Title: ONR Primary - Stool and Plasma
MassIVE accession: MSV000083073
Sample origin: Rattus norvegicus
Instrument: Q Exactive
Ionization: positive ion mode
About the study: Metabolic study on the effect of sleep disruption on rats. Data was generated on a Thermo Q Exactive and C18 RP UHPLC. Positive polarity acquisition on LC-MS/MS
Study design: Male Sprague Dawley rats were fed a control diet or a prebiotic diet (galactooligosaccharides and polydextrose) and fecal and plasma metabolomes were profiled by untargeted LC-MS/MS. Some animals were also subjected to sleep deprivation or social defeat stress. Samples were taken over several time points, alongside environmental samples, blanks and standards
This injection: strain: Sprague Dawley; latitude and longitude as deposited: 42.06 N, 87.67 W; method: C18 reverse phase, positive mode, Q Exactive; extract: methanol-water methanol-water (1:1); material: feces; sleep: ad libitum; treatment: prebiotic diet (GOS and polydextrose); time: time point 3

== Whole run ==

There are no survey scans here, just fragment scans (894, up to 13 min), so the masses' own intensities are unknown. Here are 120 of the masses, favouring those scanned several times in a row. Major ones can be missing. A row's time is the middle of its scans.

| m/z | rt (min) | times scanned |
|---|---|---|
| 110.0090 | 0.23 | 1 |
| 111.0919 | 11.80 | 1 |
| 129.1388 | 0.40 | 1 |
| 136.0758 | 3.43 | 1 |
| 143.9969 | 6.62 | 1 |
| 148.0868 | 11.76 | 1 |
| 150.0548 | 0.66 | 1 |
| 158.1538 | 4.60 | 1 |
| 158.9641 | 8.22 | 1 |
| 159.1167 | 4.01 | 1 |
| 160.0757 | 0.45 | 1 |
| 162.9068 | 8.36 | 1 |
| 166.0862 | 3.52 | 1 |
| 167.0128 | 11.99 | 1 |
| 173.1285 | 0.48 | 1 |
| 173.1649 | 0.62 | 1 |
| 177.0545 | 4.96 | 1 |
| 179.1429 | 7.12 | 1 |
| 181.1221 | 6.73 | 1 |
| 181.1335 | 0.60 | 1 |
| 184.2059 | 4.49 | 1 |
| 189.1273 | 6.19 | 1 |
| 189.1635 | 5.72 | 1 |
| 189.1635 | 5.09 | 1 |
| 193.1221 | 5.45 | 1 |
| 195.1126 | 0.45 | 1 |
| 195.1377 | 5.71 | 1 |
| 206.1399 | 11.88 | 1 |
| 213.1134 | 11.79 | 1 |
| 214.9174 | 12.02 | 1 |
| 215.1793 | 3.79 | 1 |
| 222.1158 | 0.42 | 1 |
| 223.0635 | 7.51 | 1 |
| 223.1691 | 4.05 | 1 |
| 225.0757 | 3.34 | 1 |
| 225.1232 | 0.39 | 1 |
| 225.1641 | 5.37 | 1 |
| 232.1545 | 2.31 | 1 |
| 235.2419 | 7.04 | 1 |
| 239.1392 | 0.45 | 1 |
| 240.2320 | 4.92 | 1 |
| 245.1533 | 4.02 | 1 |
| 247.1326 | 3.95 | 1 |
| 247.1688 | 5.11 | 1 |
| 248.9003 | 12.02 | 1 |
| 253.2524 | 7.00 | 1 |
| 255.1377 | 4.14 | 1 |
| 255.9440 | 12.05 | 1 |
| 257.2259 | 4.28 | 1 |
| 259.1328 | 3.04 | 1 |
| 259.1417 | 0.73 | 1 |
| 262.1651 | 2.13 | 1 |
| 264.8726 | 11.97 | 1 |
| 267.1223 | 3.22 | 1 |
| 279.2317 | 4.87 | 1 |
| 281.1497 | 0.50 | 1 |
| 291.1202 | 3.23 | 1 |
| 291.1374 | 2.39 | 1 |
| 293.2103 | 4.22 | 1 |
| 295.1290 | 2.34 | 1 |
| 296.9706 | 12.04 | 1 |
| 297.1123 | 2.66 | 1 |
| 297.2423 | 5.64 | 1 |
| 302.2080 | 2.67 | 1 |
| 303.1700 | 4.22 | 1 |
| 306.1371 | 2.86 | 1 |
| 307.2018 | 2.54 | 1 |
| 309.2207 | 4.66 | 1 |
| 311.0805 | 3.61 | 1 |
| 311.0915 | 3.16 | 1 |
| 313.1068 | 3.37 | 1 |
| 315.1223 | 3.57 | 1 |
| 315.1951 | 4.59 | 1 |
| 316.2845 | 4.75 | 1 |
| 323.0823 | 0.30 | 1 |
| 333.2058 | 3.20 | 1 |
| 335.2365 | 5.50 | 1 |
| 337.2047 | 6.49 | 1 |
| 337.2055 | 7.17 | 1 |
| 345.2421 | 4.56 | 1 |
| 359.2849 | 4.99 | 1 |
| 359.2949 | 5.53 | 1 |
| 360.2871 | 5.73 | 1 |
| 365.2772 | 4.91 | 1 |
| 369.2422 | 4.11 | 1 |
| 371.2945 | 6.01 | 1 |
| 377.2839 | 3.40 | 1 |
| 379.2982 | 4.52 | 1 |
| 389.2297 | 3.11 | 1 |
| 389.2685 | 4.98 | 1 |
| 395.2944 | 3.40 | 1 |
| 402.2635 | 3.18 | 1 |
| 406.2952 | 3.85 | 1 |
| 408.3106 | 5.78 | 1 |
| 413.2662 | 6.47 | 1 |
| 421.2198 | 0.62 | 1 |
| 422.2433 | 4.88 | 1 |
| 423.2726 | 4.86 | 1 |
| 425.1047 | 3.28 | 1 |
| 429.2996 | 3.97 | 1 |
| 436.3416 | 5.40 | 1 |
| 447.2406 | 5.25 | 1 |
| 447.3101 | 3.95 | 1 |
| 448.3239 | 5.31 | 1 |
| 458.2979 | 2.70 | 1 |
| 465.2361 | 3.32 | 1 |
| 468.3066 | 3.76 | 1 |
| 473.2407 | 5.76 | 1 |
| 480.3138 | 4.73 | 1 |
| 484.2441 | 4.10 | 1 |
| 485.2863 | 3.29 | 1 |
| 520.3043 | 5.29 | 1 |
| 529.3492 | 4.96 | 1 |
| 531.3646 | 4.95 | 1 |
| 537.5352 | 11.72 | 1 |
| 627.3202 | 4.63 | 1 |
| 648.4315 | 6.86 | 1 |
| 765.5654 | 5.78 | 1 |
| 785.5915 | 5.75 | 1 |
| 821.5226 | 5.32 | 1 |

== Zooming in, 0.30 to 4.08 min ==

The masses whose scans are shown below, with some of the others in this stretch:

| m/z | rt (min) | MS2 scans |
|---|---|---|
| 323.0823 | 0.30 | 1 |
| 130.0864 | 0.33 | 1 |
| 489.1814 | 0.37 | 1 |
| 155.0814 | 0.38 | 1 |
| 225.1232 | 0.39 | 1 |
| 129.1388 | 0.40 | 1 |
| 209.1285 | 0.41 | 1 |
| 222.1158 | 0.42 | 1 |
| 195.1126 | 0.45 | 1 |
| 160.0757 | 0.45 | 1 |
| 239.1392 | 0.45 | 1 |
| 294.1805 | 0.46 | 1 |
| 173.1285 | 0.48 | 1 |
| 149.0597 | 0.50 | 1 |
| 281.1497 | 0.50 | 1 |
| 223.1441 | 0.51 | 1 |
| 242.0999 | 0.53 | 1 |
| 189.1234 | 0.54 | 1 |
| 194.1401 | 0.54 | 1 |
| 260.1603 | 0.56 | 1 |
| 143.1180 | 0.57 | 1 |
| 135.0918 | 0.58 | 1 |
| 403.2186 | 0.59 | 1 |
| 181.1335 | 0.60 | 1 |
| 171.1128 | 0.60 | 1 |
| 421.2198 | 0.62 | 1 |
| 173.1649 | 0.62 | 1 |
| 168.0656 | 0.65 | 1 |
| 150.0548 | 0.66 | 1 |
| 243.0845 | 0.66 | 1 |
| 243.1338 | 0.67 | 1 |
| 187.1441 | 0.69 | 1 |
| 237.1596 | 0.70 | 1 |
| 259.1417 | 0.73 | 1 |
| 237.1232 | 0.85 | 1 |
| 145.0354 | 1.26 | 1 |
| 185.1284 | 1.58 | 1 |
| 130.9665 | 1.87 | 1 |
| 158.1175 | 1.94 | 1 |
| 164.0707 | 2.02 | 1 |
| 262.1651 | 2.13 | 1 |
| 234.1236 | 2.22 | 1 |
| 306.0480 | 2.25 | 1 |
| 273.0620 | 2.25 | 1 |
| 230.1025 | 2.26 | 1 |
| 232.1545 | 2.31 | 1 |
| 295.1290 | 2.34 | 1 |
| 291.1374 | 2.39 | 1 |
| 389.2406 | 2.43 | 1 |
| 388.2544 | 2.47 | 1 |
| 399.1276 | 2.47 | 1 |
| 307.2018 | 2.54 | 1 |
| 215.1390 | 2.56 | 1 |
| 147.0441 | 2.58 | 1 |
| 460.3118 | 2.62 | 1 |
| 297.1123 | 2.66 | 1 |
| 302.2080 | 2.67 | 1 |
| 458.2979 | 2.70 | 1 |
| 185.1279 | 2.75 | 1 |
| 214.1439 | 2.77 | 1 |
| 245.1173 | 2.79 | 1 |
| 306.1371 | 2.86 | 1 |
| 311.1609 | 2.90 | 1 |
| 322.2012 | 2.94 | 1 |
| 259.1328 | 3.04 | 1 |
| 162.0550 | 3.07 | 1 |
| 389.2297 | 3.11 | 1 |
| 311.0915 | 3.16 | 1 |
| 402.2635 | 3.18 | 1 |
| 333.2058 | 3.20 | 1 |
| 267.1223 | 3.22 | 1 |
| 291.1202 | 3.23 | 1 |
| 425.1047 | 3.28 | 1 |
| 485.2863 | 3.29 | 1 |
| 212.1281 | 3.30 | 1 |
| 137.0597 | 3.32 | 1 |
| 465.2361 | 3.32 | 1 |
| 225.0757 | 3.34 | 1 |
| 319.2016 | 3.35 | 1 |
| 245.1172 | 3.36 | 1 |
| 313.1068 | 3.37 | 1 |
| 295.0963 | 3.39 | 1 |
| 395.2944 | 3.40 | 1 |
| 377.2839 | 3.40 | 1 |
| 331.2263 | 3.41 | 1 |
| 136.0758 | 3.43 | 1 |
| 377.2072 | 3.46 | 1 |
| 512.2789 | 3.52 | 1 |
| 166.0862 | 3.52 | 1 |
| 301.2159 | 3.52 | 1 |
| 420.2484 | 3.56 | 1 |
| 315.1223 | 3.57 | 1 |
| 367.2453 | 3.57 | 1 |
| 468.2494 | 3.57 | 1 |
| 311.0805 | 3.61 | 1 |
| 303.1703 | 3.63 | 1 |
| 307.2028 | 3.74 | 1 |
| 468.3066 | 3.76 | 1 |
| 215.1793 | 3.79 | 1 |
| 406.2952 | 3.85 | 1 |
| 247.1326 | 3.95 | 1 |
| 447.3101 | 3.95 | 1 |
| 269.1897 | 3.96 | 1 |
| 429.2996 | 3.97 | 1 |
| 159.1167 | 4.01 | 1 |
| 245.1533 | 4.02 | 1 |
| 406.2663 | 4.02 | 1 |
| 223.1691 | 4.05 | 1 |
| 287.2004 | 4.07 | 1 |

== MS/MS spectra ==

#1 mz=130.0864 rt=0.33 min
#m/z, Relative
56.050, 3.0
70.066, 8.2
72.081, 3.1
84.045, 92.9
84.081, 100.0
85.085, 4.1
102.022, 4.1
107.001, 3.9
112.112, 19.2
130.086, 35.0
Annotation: Tentatively Pipecolic acid, O=C(O)C1CCCCN1 (C6H11NO2, [M+H]+). (p = 0.69). Class: Carboxylic acids and derivatives.
Peak formulas, by exact mass:
  70.066 C4H8N+ (C2H4O2 lost)
  84.045 C4H6NO+ (C2H6O lost)
  84.081 C5H10N+ (CH2O2 lost)
  130.086 C6H12NO2+ (precursor)
Ranked candidates for C6H11NO2 [M+H]+:
  69% Pipecolic acid, O=C(O)C1CCCCN1
  31% none of these

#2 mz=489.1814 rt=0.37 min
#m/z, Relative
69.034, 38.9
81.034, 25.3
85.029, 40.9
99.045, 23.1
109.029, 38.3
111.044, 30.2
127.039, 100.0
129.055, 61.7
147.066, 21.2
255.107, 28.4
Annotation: Fragments with one fitting formula: 147.066 C6H11O4+, 129.055 C6H9O3+, 127.039 C6H7O3+, 111.044 C6H7O2+, 109.029 C6H5O2+, 99.045 C5H7O2+, 85.029 C4H5O2+, 81.034 C5H5O+, 69.034 C4H5O+.

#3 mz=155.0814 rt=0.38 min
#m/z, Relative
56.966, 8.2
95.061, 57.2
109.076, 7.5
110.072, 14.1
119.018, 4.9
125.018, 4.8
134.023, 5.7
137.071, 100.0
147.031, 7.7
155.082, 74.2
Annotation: Ion C7H11N2O2+, likely [M+H]+ of C7H10N2O2; structure open. (p = 0.95).
Peak formulas, by exact mass:
  95.061 C5H7N2+ (C2H4O2 lost)
  109.076 C6H9N2+ (CH2O2 lost)
  137.071 C7H9N2O+ (H2O lost)
  155.082 C7H11N2O2+ (precursor)
Ranked candidates for C7H10N2O2 [M+H]+:
  10% 3-(1-methylimidazol-4-yl)propanoic acid, Cn1cnc(CCC(=O)O)c1
  90% none of these

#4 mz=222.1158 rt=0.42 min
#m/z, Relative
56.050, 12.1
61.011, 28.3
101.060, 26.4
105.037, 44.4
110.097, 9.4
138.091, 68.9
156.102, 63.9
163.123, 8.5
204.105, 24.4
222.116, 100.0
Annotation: Ion C9H20NO3S+, likely [M+H]+ of C9H19NO3S; structure open. (p = 0.98).
Peak formulas, by exact mass:
  56.050 C3H6N+ (C6H14O3S lost)
  61.011 C2H5S+ (C7H15NO3 lost)
  101.060 C5H9O2+ (C4H11NOS lost)
  105.037 C4H9OS+ (C5H11NO2 lost)
  110.097 C7H12N+
  138.091 C8H12NO+
  156.102 C8H14NO2+
  204.105 C9H18NO2S+ (H2O lost)
  222.116 C9H20NO3S+ (precursor)

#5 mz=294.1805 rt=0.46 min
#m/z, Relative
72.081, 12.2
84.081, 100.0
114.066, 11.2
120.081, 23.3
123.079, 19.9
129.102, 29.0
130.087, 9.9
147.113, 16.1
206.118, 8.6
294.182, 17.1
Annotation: Ion C15H24N3O3+, likely [M+H]+ of C15H23N3O3; structure open. (p = 0.74). Class: Carboxylic acids and derivatives.
Peak formulas, by exact mass:
  72.081 C4H10N+
  84.081 C5H10N+
  114.066 C4H8N3O+ (C11H16O2 lost)
  120.081 C8H10N+ (C7H14N2O3 lost)
  123.079 C6H9N3+•
  129.102 C6H13N2O+ (C9H11NO2 lost)
  130.087 C6H12NO2+ (C9H12N2O lost)
  147.113 C6H15N2O2+ (C9H9NO lost)
  206.118 C12H16NO2+ (C3H8N2O lost)
  294.182 C15H24N3O3+ (precursor)
Ranked candidates for C15H23N3O3 [M+H]+:
  49% Lysylphenylalanine, NCCCCC(N)C(=O)NC(Cc1ccccc1)C(=O)O
  51% none of these

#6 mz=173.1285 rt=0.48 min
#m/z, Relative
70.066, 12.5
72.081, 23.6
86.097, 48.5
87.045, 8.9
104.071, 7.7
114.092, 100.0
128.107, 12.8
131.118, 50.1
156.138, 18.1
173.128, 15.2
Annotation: The ion is C8H17N2O2+. (p = 1.00). Class: Carboxylic acids and derivatives.
Peak formulas, by exact mass:
  70.066 C4H8N+ (C4H9NO2 lost)
  72.081 C4H10N+ (C4H7NO2 lost)
  86.097 C5H12N+ (C3H5NO2 lost)
  87.045 C4H7O2+ (C4H10N2 lost)
  104.071 C4H10NO2+ (C4H7N lost)
  114.092 C6H12NO+ (C2H5NO lost)
  128.107 C7H14NO+ (CH3NO lost)
  131.118 C6H15N2O+ (C2H2O lost)
  173.128 C8H17N2O2+ (precursor)

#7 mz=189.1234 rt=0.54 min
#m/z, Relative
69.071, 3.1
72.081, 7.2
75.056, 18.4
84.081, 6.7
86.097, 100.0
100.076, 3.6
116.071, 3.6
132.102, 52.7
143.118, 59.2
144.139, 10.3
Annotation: Ion C8H17N2O3+, likely [M+H]+ of C8H16N2O3; structure open. (p = 0.97). Class: Carboxylic acids and derivatives.
Peak formulas, by exact mass:
  72.081 C4H10N+ (C4H7NO3 lost)
  75.056 C2H7N2O+ (C6H10O2 lost)
  84.081 C5H10N+ (C3H7NO3 lost)
  86.097 C5H12N+ (C3H5NO3 lost)
  132.102 C6H14NO2+ (C2H3NO lost)
  143.118 C7H15N2O+ (CH2O2 lost)
Ranked candidates for C8H16N2O3 [M+H]+:
  14% Gly-Ile, CCC(C)C(NC(=O)CN)C(=O)O
  7% Gly-Leu, CC(C)CC(NC(=O)CN)C(=O)O
  79% none of these

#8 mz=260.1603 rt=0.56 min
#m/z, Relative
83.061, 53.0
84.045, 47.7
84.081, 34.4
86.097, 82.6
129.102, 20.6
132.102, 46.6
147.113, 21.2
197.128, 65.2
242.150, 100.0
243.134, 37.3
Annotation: Ion C11H22N3O4+, likely [M+H]+ of C11H21N3O4; structure open. (p = 0.96). Class: Carboxylic acids and derivatives.
Peak formulas, by exact mass:
  83.061 C4H7N2+ (C7H15NO4 lost)
  84.045 C4H6NO+ (C7H16N2O3 lost)
  84.081 C5H10N+ (C6H12N2O4 lost)
  86.097 C5H12N+ (C6H10N2O4 lost)
  129.102 C6H13N2O+ (C5H9NO3 lost)
  132.102 C6H14NO2+ (C5H8N2O2 lost)
  147.113 C6H15N2O2+ (C5H7NO2 lost)
  197.128 C10H17N2O2+ (CH5NO2 lost)
  242.150 C11H20N3O3+ (H2O lost)
  243.134 C11H19N2O4+ (NH3 lost)
Ranked candidates for C11H21N3O4 [M+H]+:
  10% Gln-Ile, CCC(C)C(NC(=O)C(N)CCC(N)=O)C(=O)O
  6% Gln-Leu, CC(C)CC(NC(=O)C(N)CCC(N)=O)C(=O)O
  84% none of these

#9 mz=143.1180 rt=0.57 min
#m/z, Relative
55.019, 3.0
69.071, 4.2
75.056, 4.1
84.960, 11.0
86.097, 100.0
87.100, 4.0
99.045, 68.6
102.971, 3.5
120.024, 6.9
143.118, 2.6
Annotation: The ion is C7H15N2O+. May be an in-source fragment. (p = 0.97).
Peak formulas, by exact mass:
  69.071 C5H9+ (C2H6N2O lost)
  75.056 C2H7N2O+ (C5H8 lost)
  86.097 C5H12N+ (C2H3NO lost)
  143.118 C7H15N2O+ (precursor)

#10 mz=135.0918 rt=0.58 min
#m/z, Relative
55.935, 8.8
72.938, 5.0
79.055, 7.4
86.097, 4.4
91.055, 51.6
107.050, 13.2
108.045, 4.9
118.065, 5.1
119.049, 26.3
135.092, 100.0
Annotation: The ion is C8H11N2+. (p = 0.99).
Peak formulas, by exact mass:
  79.055 C6H7+ (C2H4N2 lost)
  91.055 C7H7+ (CH4N2 lost)
  118.065 C8H8N+ (NH3 lost)
  135.092 C8H11N2+ (precursor)

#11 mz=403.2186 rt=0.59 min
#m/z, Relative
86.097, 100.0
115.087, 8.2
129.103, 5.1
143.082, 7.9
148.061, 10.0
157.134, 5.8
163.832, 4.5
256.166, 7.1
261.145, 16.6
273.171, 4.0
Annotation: Ion C17H31N4O7+, likely [M+H]+ of C17H30N4O7; structure open. (p = 0.97). Class: Polypeptides.
Peak formulas, by exact mass:
  86.097 C5H12N+
  115.087 C5H11N2O+
  129.103 C6H13N2O+
  143.082 C6H11N2O2+
  148.061 C5H10NO4+
  157.134 C8H17N2O+
  256.166 C12H22N3O3+ (C5H9NO4 lost)
  261.145 C11H21N2O5+ (C6H10N2O2 lost)

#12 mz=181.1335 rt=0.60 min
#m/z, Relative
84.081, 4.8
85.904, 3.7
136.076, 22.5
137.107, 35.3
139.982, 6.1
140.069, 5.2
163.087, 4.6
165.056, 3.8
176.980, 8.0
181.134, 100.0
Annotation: The ion is C10H17N2O+. (p = 0.90).
Peak formulas, by exact mass:
  84.081 C5H10N+ (C5H7NO lost)
  136.076 C8H10NO+ (C2H7N lost)
  137.107 C8H13N2+ (C2H4O lost)
  181.134 C10H17N2O+ (precursor)

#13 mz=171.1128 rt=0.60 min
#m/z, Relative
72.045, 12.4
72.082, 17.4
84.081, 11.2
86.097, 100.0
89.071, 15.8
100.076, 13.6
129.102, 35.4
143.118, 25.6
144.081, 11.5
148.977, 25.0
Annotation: The ion is C8H15N2O2+. (p = 1.00).
Peak formulas, by exact mass:
  72.045 C3H6NO+ (C5H9NO lost)
  72.082 C4H10N+ (C4H5NO2 lost)
  84.081 C5H10N+ (C3H5NO2 lost)
  86.097 C5H12N+ (C3H3NO2 lost)
  89.071 C3H9N2O+ (C5H6O lost)
  100.076 C5H10NO+ (C3H5NO lost)
  129.102 C6H13N2O+ (C2H2O lost)
  143.118 C7H15N2O+ (CO lost)

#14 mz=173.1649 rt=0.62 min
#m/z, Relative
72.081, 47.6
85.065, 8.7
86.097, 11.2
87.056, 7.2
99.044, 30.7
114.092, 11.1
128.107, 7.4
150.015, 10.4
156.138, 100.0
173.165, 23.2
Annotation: Ion C9H21N2O+, likely [M+H]+ of C9H20N2O; structure open. (p = 0.94). Class: Carboximidic acids and derivatives.
Peak formulas, by exact mass:
  72.081 C4H10N+ (C5H11NO lost)
  85.065 C5H9O+ (C4H12N2 lost)
  86.097 C5H12N+ (C4H9NO lost)
  87.056 C3H7N2O+ (C6H14 lost)
  114.092 C6H12NO+ (C3H9N lost)
  128.107 C7H14NO+ (C2H7N lost)
  156.138 C9H18NO+ (NH3 lost)
  173.165 C9H21N2O+ (precursor)

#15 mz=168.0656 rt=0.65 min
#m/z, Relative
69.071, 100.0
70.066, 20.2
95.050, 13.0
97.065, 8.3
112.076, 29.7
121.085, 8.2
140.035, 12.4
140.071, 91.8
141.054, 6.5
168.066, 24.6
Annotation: The ion is C8H10NO3+. (p = 0.99).
Peak formulas, by exact mass:
  69.071 C5H9+ (C3HNO3 lost)
  70.066 C4H8N+ (C4H2O3 lost)
  95.050 C6H7O+ (C2H3NO2 lost)
  97.065 C6H9O+ (C2HNO2 lost)
  112.076 C6H10NO+ (C2O2 lost)
  140.035 C6H6NO3+ (C2H4 lost)
  140.071 C7H10NO2+ (CO lost)
  141.054 C7H9O3+ (HCN lost)
  168.066 C8H10NO3+ (precursor)

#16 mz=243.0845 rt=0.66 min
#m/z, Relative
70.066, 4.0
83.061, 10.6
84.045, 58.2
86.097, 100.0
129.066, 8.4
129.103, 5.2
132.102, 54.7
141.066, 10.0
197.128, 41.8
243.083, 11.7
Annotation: Fragments with one fitting formula: 141.066 C6H9N2O2+, 84.045 C4H6NO+, 83.061 C4H7N2+.

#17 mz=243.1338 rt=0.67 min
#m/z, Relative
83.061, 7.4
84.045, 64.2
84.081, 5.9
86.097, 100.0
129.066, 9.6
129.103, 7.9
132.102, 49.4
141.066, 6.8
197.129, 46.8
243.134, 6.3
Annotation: The ion is C11H19N2O4+. (p = 1.00). Class: Carboxylic acids and derivatives.
Peak formulas, by exact mass:
  83.061 C4H7N2+ (C7H12O4 lost)
  84.045 C4H6NO+ (C7H13NO3 lost)
  84.081 C5H10N+ (C6H9NO4 lost)
  86.097 C5H12N+ (C6H7NO4 lost)
  129.066 C5H9N2O2+ (C6H10O2 lost)
  129.103 C6H13N2O+ (C5H6O3 lost)
  132.102 C6H14NO2+ (C5H5NO2 lost)
  141.066 C6H9N2O2+ (C5H10O2 lost)
  197.129 C10H17N2O2+ (CH2O2 lost)
  243.134 C11H19N2O4+ (precursor)

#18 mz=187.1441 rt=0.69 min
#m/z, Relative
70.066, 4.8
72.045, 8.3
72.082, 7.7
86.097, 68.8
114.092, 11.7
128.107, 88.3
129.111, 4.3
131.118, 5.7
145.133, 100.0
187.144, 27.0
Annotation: Neutral formula C9H18N2O2 ([M+H]+); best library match N-(5-acetamidopentyl)acetamide, SMILES CC(=O)NCCCCCNC(C)=O. (Organic acids and derivatives / Carboxylic acids and derivatives).
Peak formulas, by exact mass:
  72.045 C3H6NO+ (C6H13NO lost)
  72.082 C4H10N+ (C5H9NO2 lost)
  86.097 C5H12N+ (C4H7NO2 lost)
  114.092 C6H12NO+ (piece *CCCCNC(C)=O)
  128.107 C7H14NO+ (piece *CCCCCNC(C)=O)
  131.118 C6H15N2O+ (C3H4O lost)
  145.133 C7H17N2O+ (C2H2O lost)
  187.144 C9H19N2O2+ (precursor)

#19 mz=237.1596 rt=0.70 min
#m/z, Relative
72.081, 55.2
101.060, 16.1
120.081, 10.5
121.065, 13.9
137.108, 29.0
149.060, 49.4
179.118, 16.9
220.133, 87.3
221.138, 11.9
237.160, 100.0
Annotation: The ion is C13H21N2O2+. (p = 1.00).
Peak formulas, by exact mass:
  72.081 C4H10N+ (C9H11NO2 lost)
  101.060 C5H9O2+ (C8H12N2 lost)
  120.081 C8H10N+ (C5H11NO2 lost)
  121.065 C8H9O+ (C5H12N2O lost)
  137.108 C8H13N2+ (C5H8O2 lost)
  149.060 C9H9O2+ (C4H12N2 lost)
  179.118 C10H15N2O+ (C3H6O lost)
  220.133 C13H18NO2+ (NH3 lost)
  237.160 C13H21N2O2+ (precursor)
Ranked candidates for C13H20N2O2 [M+H]+:
  14% N-(4-aminobutyl)-3-(4-hydroxyphenyl)propanimidic acid, NCCCCNC(=O)CCc1ccc(O)cc1
  11% N-(4-aminobutyl)-3-(2-hydroxyphenyl)propanamide, NCCCCNC(=O)CCc1ccccc1O
  4% methyl 4-[(4-aminobutylamino)methyl]benzoate, COC(=O)c1ccc(CNCCCCN)cc1
  71% none of these

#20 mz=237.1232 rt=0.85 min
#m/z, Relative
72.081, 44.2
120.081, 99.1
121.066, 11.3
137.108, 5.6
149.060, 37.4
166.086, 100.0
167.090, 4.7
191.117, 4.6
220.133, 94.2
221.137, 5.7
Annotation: Ion C12H17N2O3+, likely [M+H]+ of C12H16N2O3; structure open. (p = 0.99). Class: Carboxylic acids and derivatives.
Peak formulas, by exact mass:
  72.081 C4H10N+ (C8H7NO3 lost)
  120.081 C8H10N+ (C4H7NO3 lost)
  121.066 C8H9O+ (C4H8N2O2 lost)
  137.108 C8H13N2+ (C4H4O3 lost)
  149.060 C9H9O2+ (C3H8N2O lost)
  166.086 C9H12NO2+ (C3H5NO lost)
  191.117 C11H15N2O+ (CH2O2 lost)
Ranked candidates for C12H16N2O3 [M+H]+:
  16% Ala-phe, CC(N)C(=O)NC(Cc1ccccc1)C(=O)O
  10% beta-Ala-Phe, NCCC(=O)NC(Cc1ccccc1)C(=O)O
  3% 2-[[2-(methylamino)acetyl]amino]-3-phenylpropanoic acid, CNCC(=O)NC(Cc1ccccc1)C(=O)O (in silico)
  71% none of these

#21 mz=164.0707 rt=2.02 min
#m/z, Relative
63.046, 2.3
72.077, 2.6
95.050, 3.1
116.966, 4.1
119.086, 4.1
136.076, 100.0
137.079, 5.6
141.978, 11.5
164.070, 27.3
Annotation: Ion C9H10NO2+, likely [M+H]+ of C9H9NO2; structure open. This scan alone may not settle the call. (p = 0.85).
Peak formulas, by exact mass:
  136.076 C8H10NO+ (CO lost)
  164.070 C9H10NO2+ (precursor)
Ranked candidates for C9H9NO2 [M+H]+:
  10% 6-methyl-4H-1,2-benzoxazin-3-one, Cc1ccc2c(c1)CC(=O)NO2
  7% 5-methyl-4H-1,2-benzoxazin-3-one, Cc1cccc2c1CC(=O)NO2
  6% 3,4-dihydro-2H-pyrano[3,2-c]pyridine-8-carbaldehyde, O=Cc1cncc2c1OCCC2
  77% none of these

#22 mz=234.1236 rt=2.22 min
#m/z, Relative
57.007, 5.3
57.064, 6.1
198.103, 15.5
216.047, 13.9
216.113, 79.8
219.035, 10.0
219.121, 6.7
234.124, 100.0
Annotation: Tentative composition C12H16N3O2+. (p = 0.62).
Peak formulas, by exact mass:
  198.103 C12H12N3+ (2 H2O lost)
  216.113 C12H14N3O+ (H2O lost)
  234.124 C12H16N3O2+ (precursor)

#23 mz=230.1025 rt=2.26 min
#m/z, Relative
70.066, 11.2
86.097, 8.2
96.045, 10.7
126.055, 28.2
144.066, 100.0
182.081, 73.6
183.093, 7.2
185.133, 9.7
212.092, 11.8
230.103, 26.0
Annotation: Tentative composition C10H16NO5+. (p = 0.73).
Peak formulas, by exact mass:
  70.066 C4H8N+ (C6H8O5 lost)
  86.097 C5H12N+ (C5H4O5 lost)
  96.045 C5H6NO+ (C5H10O4 lost)
  126.055 C6H8NO2+ (C4H8O3 lost)
  144.066 C6H10NO3+ (C4H6O2 lost)
  182.081 C9H12NO3+ (CH4O2 lost)
  212.092 C10H14NO4+ (H2O lost)
  230.103 C10H16NO5+ (precursor)

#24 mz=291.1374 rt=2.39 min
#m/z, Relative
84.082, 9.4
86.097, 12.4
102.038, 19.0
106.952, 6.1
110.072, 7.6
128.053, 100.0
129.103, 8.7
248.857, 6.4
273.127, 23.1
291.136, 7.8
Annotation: Tentative formulas, best first: C12H23N2O4S+ 0.79. The first would be C12H22N2O4S as [M+H]+. Under C12H23N2O4S+: fragment formulas: 273.127 C12H21N2O3S+, 129.103 C6H13N2O+, 128.053 C6H10NS+, 102.038 C4H8NS+, 86.097 C5H12N+, 84.082 C5H10N+. Losses from the precursor: H2O to 273.127.

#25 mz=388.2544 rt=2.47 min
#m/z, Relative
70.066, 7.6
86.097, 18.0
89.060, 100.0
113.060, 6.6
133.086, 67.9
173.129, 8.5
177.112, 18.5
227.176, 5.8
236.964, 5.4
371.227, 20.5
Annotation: [M+NH4]+ of C16H34O9, probably Octaethylene glycol, OCCOCCOCCOCCOCCOCCOCCOCCO. (p = 0.89). Class: Organooxygen compounds.
Peak formulas, by exact mass:
  89.060 C4H9O2+ (piece *CCOCCO)
  113.060 C6H9O2+
  133.086 C6H13O3+ (piece *CCOCCOCCO)
  177.112 C8H17O4+ (piece *CCOCCOCCOCCO)
  371.227 C16H35O9+ (NH3 lost)
Ranked candidates for C16H34O9 [M+NH4]+:
  89% Octaethylene glycol, OCCOCCOCCOCCOCCOCCOCCOCCO
  11% none of these

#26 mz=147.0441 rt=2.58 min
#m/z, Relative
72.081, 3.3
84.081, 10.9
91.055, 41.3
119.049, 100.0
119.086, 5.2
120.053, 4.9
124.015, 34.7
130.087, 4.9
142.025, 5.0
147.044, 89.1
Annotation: Losses from the precursor: CO to 119.049. Fragments with one fitting formula: 91.055 C7H7+, 84.081 C5H10N+.

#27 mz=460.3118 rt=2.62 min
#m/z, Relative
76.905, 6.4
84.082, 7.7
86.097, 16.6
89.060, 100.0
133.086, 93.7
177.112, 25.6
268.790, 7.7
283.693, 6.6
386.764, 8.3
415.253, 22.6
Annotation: Ion C20H46NO10+, likely [M+NH4]+ of C20H42O10; structure open. (p = 0.80). Class: Organooxygen compounds.
Peak formulas, by exact mass:
  89.060 C4H9O2+
  133.086 C6H13O3+
  177.112 C8H17O4+

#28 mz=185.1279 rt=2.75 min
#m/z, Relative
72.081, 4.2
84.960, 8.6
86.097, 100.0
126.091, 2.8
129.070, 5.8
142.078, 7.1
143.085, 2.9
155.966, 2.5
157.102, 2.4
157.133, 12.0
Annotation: Tentative composition C9H17N2O2+. This scan alone may not settle the call. (p = 0.80).
Peak formulas, by exact mass:
  72.081 C4H10N+ (C5H7NO2 lost)
  86.097 C5H12N+ (C4H5NO2 lost)
  157.133 C8H17N2O+ (CO lost)

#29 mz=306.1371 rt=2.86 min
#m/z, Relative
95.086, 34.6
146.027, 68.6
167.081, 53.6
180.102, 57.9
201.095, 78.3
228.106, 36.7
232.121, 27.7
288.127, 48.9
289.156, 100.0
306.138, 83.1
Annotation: Ion C13H24NO5S+, likely [M+H]+ of C13H23NO5S; structure open. (p = 0.72).
Peak formulas, by exact mass:
  95.086 C7H11+
  146.027 C5H8NO2S+ (C8H16O3 lost)
  180.102 C10H14NO2+
  201.095 C10H17O2S+ (C3H7NO3 lost)
  228.106 C11H18NO2S+ (C2H6O3 lost)
  288.127 C13H22NO4S+ (H2O lost)
  306.138 C13H24NO5S+ (precursor)

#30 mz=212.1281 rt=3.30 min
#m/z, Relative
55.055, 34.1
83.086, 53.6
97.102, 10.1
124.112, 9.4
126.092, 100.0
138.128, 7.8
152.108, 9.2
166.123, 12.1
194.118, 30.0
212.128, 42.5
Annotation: Ion C11H18NO3+, likely [M+H]+ of C11H17NO3; structure open. (p = 0.85).
Peak formulas, by exact mass:
  55.055 C4H7+ (C7H11NO3 lost)
  83.086 C6H11+ (C5H7NO3 lost)
  97.102 C7H13+ (C4H5NO3 lost)
  124.112 C8H14N+ (C3H4O3 lost)
  126.092 C7H12NO+ (C4H6O2 lost)
  138.128 C9H16N+ (C2H2O3 lost)
  152.108 C9H14NO+ (C2H4O2 lost)
  166.123 C10H16NO+ (CH2O2 lost)
  194.118 C11H16NO2+ (H2O lost)
  212.128 C11H18NO3+ (precursor)

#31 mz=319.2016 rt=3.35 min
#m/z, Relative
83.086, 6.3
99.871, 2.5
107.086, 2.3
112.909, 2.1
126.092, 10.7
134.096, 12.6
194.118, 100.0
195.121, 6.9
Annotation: Tentative formulas, best first: C18H27N2O3+ 0.89. The first would be C18H26N2O3 as [M+H]+. Under C18H27N2O3+: fragment formulas: 194.118 C11H16NO2+, 134.096 C9H12N+, 126.092 C7H12NO+, 83.086 C6H11+.

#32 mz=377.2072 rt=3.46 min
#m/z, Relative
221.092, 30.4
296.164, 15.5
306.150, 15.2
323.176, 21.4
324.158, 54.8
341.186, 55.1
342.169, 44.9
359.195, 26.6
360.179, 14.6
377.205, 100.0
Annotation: Losses from the precursor: 2 H2O to 341.186, 3 H2O to 323.176.

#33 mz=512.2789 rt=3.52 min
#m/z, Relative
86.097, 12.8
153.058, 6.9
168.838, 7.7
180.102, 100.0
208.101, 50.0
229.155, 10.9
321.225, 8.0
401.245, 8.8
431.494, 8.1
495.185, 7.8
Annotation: Tentative composition C25H42N3O6S+. (p = 0.50).
Peak formulas, by exact mass:
  86.097 C5H12N+
  153.058 C5H13O3S+
  180.102 C10H14NO2+
  208.101 C8H18NO3S+
  229.155 C11H21N2O3+
  321.225 C20H33OS+ (C5H9N3O5 lost)
  401.245 C23H33N2O4+

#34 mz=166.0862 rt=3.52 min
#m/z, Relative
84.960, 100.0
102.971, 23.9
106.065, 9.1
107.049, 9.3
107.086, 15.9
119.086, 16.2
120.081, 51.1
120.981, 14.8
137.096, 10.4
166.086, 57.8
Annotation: The ion is C9H12NO2+.

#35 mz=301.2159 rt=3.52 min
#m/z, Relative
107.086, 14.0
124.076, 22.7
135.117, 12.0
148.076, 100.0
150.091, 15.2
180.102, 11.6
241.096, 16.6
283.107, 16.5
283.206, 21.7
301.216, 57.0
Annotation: Tentative composition C20H29O2+. Much of the strong signal is not assigned to this ion.

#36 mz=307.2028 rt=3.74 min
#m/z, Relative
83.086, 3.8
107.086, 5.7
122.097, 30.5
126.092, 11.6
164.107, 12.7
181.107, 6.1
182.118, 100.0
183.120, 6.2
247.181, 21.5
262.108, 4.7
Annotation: Tentative composition C17H27N2O3+. (p = 0.51).
Peak formulas, by exact mass:
  107.086 C8H11+
  122.097 C8H12N+ (C9H15NO3 lost)
  126.092 C7H12NO+ (C10H15NO2 lost)
  164.107 C10H14NO+ (C7H13NO2 lost)
  182.118 C10H16NO2+ (C7H11NO lost)
  247.181 C15H23N2O+ (C2H4O2 lost)

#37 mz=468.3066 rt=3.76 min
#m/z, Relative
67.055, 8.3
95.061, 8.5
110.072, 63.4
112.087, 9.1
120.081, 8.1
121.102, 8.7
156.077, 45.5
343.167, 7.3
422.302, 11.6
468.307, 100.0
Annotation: Ion C24H42N3O6+, likely [M+H]+ of C24H41N3O6; structure open. (p = 0.90).
Peak formulas, by exact mass:
  67.055 C5H7+
  95.061 C5H7N2+
  110.072 C5H8N3+
  112.087 C5H10N3+
  120.081 C8H10N+
  121.102 C9H13+
  156.077 C6H10N3O2+
  422.302 C23H40N3O4+ (CH2O2 lost)
  468.307 C24H42N3O6+ (precursor)

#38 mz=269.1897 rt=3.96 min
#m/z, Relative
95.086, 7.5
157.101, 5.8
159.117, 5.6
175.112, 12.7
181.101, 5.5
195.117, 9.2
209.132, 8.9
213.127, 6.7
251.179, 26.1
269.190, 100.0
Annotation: The ion is C19H25O+. (p = 1.00).
Peak formulas, by exact mass:
  95.086 C7H11+ (C12H14O lost)
  157.101 C12H13+ (C7H12O lost)
  159.117 C12H15+ (C7H10O lost)
  175.112 C12H15O+ (C7H10 lost)
  181.101 C14H13+ (C5H12O lost)
  195.117 C15H15+ (C4H10O lost)
  209.132 C16H17+ (C3H8O lost)
  213.127 C15H17O+ (C4H8 lost)
  269.190 C19H25O+ (precursor)
Ranked candidates:
  14% CC12CCC(O)CC1=CCC1=C2CCC2(C)C(=O)CCC12 as [M+H-H2O]+
  13% CC12CCC3C(C=CC4=CC=CCC43C)C1CCC2=O as [M+H]+
  73% none of these

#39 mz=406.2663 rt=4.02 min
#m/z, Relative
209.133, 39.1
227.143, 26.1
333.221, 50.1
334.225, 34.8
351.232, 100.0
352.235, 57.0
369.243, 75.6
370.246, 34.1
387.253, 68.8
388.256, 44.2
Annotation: Ion C24H37O5+, likely [M+H]+ of C24H36O5; structure open. (p = 0.73) Class: Steroids and steroid derivatives. What was isolated is the M+1 isotope of that ion.

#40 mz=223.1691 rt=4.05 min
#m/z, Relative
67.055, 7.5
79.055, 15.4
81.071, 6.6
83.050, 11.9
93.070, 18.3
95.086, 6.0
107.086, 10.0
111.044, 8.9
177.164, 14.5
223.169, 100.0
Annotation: Ion C14H23O2+, likely [M+H]+ of C14H22O2; structure open. (p = 0.71).
Peak formulas, by exact mass:
  67.055 C5H7+ (C9H16O2 lost)
  79.055 C6H7+ (C8H16O2 lost)
  81.071 C6H9+ (C8H14O2 lost)
  83.050 C5H7O+ (C9H16O lost)
  93.070 C7H9+ (C7H14O2 lost)
  95.086 C7H11+ (C7H12O2 lost)
  107.086 C8H11+ (C6H12O2 lost)
  111.044 C6H7O2+ (C8H16 lost)
  177.164 C13H21+ (CH2O2 lost)
  223.169 C14H23O2+ (precursor)

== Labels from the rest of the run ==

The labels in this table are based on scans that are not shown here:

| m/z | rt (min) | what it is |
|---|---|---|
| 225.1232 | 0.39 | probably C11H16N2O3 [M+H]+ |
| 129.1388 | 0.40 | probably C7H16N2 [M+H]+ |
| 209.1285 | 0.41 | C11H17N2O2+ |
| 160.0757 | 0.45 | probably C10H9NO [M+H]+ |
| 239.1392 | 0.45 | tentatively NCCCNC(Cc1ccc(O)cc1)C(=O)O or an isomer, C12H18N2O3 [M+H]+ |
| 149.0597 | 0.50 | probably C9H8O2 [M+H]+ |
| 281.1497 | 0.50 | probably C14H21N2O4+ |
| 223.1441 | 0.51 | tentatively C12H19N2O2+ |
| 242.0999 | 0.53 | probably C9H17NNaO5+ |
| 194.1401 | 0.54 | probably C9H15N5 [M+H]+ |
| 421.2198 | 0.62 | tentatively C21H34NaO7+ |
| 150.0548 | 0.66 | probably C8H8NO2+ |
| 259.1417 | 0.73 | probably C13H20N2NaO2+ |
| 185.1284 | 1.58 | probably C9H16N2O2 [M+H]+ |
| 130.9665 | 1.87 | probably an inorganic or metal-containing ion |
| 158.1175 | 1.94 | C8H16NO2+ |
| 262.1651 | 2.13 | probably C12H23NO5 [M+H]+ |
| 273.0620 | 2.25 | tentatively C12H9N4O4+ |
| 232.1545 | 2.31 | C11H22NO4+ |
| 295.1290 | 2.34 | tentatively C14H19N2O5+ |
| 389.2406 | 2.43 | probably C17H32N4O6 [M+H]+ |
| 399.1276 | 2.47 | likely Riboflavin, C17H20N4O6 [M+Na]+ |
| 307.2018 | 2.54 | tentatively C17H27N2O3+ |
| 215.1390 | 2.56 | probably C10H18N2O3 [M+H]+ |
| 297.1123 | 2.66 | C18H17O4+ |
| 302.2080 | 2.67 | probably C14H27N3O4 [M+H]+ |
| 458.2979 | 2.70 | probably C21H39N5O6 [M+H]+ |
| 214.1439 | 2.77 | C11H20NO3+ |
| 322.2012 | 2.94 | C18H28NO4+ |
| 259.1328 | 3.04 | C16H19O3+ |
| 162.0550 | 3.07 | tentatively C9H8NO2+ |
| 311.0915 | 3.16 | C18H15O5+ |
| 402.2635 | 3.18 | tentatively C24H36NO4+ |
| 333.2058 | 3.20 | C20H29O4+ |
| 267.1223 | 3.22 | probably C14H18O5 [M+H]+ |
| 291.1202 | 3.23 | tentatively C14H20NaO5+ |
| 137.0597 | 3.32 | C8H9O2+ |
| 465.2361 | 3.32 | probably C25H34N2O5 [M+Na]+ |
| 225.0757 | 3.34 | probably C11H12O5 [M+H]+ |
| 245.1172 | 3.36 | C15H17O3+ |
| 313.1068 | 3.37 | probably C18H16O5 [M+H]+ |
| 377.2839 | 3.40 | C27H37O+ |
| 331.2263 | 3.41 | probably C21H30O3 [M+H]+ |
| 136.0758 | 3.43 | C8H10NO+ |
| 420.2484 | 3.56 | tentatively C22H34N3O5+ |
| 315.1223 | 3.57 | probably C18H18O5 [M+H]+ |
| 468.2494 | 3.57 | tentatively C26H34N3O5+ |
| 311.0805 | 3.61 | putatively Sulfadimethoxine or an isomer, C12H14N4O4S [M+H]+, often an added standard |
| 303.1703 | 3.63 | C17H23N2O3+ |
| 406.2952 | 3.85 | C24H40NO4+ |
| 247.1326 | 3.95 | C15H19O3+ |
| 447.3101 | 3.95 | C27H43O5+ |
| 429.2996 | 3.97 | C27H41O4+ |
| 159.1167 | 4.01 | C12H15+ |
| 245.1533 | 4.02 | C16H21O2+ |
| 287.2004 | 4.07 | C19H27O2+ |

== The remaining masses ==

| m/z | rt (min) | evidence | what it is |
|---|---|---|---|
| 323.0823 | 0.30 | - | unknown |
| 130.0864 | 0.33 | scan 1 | tentatively Pipecolic acid, C6H11NO2 [M+H]+ |
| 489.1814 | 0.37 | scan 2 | unknown |
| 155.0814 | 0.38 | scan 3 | probably C7H10N2O2 [M+H]+ |
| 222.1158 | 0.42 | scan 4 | probably C9H19NO3S [M+H]+ |
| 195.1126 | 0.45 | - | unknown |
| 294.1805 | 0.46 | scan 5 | probably C15H23N3O3 [M+H]+ |
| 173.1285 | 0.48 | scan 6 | C8H17N2O2+ |
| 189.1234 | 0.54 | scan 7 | probably C8H16N2O3 [M+H]+ |
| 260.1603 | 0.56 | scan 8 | probably C11H21N3O4 [M+H]+ |
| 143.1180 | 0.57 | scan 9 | C7H15N2O+ |
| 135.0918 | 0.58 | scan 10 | C8H11N2+ |
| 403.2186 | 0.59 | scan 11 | probably C17H30N4O7 [M+H]+ |
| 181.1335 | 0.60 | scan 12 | C10H17N2O+ |
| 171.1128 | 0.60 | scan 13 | C8H15N2O2+ |
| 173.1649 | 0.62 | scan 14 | probably C9H20N2O [M+H]+ |
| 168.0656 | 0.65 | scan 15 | C8H10NO3+ |
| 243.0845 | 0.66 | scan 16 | unknown |
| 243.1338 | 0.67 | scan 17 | C11H19N2O4+ |
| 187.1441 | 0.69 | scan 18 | putatively N-(5-acetamidopentyl)acetamide, C9H18N2O2 [M+H]+ |
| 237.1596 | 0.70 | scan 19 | C13H21N2O2+ |
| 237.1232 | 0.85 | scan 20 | probably C12H16N2O3 [M+H]+ |
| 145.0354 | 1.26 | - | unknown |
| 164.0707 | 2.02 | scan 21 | probably C9H9NO2 [M+H]+ |
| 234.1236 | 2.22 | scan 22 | tentatively C12H16N3O2+ |
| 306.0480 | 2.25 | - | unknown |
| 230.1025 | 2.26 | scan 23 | tentatively C10H16NO5+ |
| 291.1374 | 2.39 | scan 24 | unknown |
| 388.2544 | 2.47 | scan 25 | likely Octaethylene glycol, C16H34O9 [M+NH4]+, usually a lab contaminant |
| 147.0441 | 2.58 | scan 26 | unknown |
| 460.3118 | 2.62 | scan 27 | probably C20H42O10 [M+NH4]+ |
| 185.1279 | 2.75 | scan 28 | tentatively C9H17N2O2+ |
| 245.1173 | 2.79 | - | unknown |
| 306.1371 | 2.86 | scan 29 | probably C13H23NO5S [M+H]+ |
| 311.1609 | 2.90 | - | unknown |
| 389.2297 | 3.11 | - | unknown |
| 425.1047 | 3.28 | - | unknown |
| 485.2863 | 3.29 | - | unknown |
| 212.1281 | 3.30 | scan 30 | probably C11H17NO3 [M+H]+ |
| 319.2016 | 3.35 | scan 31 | unknown |
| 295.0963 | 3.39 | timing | probably [M+H-H2O]+ of the molecule that gives 313.1068 (C18H16O5) |
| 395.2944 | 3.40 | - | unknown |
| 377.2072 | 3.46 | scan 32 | unknown |
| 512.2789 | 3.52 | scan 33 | tentatively C25H42N3O6S+ |
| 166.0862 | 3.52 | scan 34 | probably C9H12NO2+ |
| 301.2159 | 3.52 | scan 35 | tentatively C20H29O2+ (the spectrum may be mixed) |
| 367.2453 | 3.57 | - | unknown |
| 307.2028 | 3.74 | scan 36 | tentatively C17H27N2O3+ |
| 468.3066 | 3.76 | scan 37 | probably C24H41N3O6 [M+H]+ |
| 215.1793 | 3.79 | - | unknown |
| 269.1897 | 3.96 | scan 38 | C19H25O+ |
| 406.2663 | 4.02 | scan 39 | perhaps an isotope peak of C24H37O5+ |
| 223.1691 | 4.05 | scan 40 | probably C14H22O2 [M+H]+ |

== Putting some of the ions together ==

- At 3.37 min, 2 masses probably come from one molecule, C18H16O5: 313.1068 [M+H]+ and 295.0963 [M+H-H2O]+.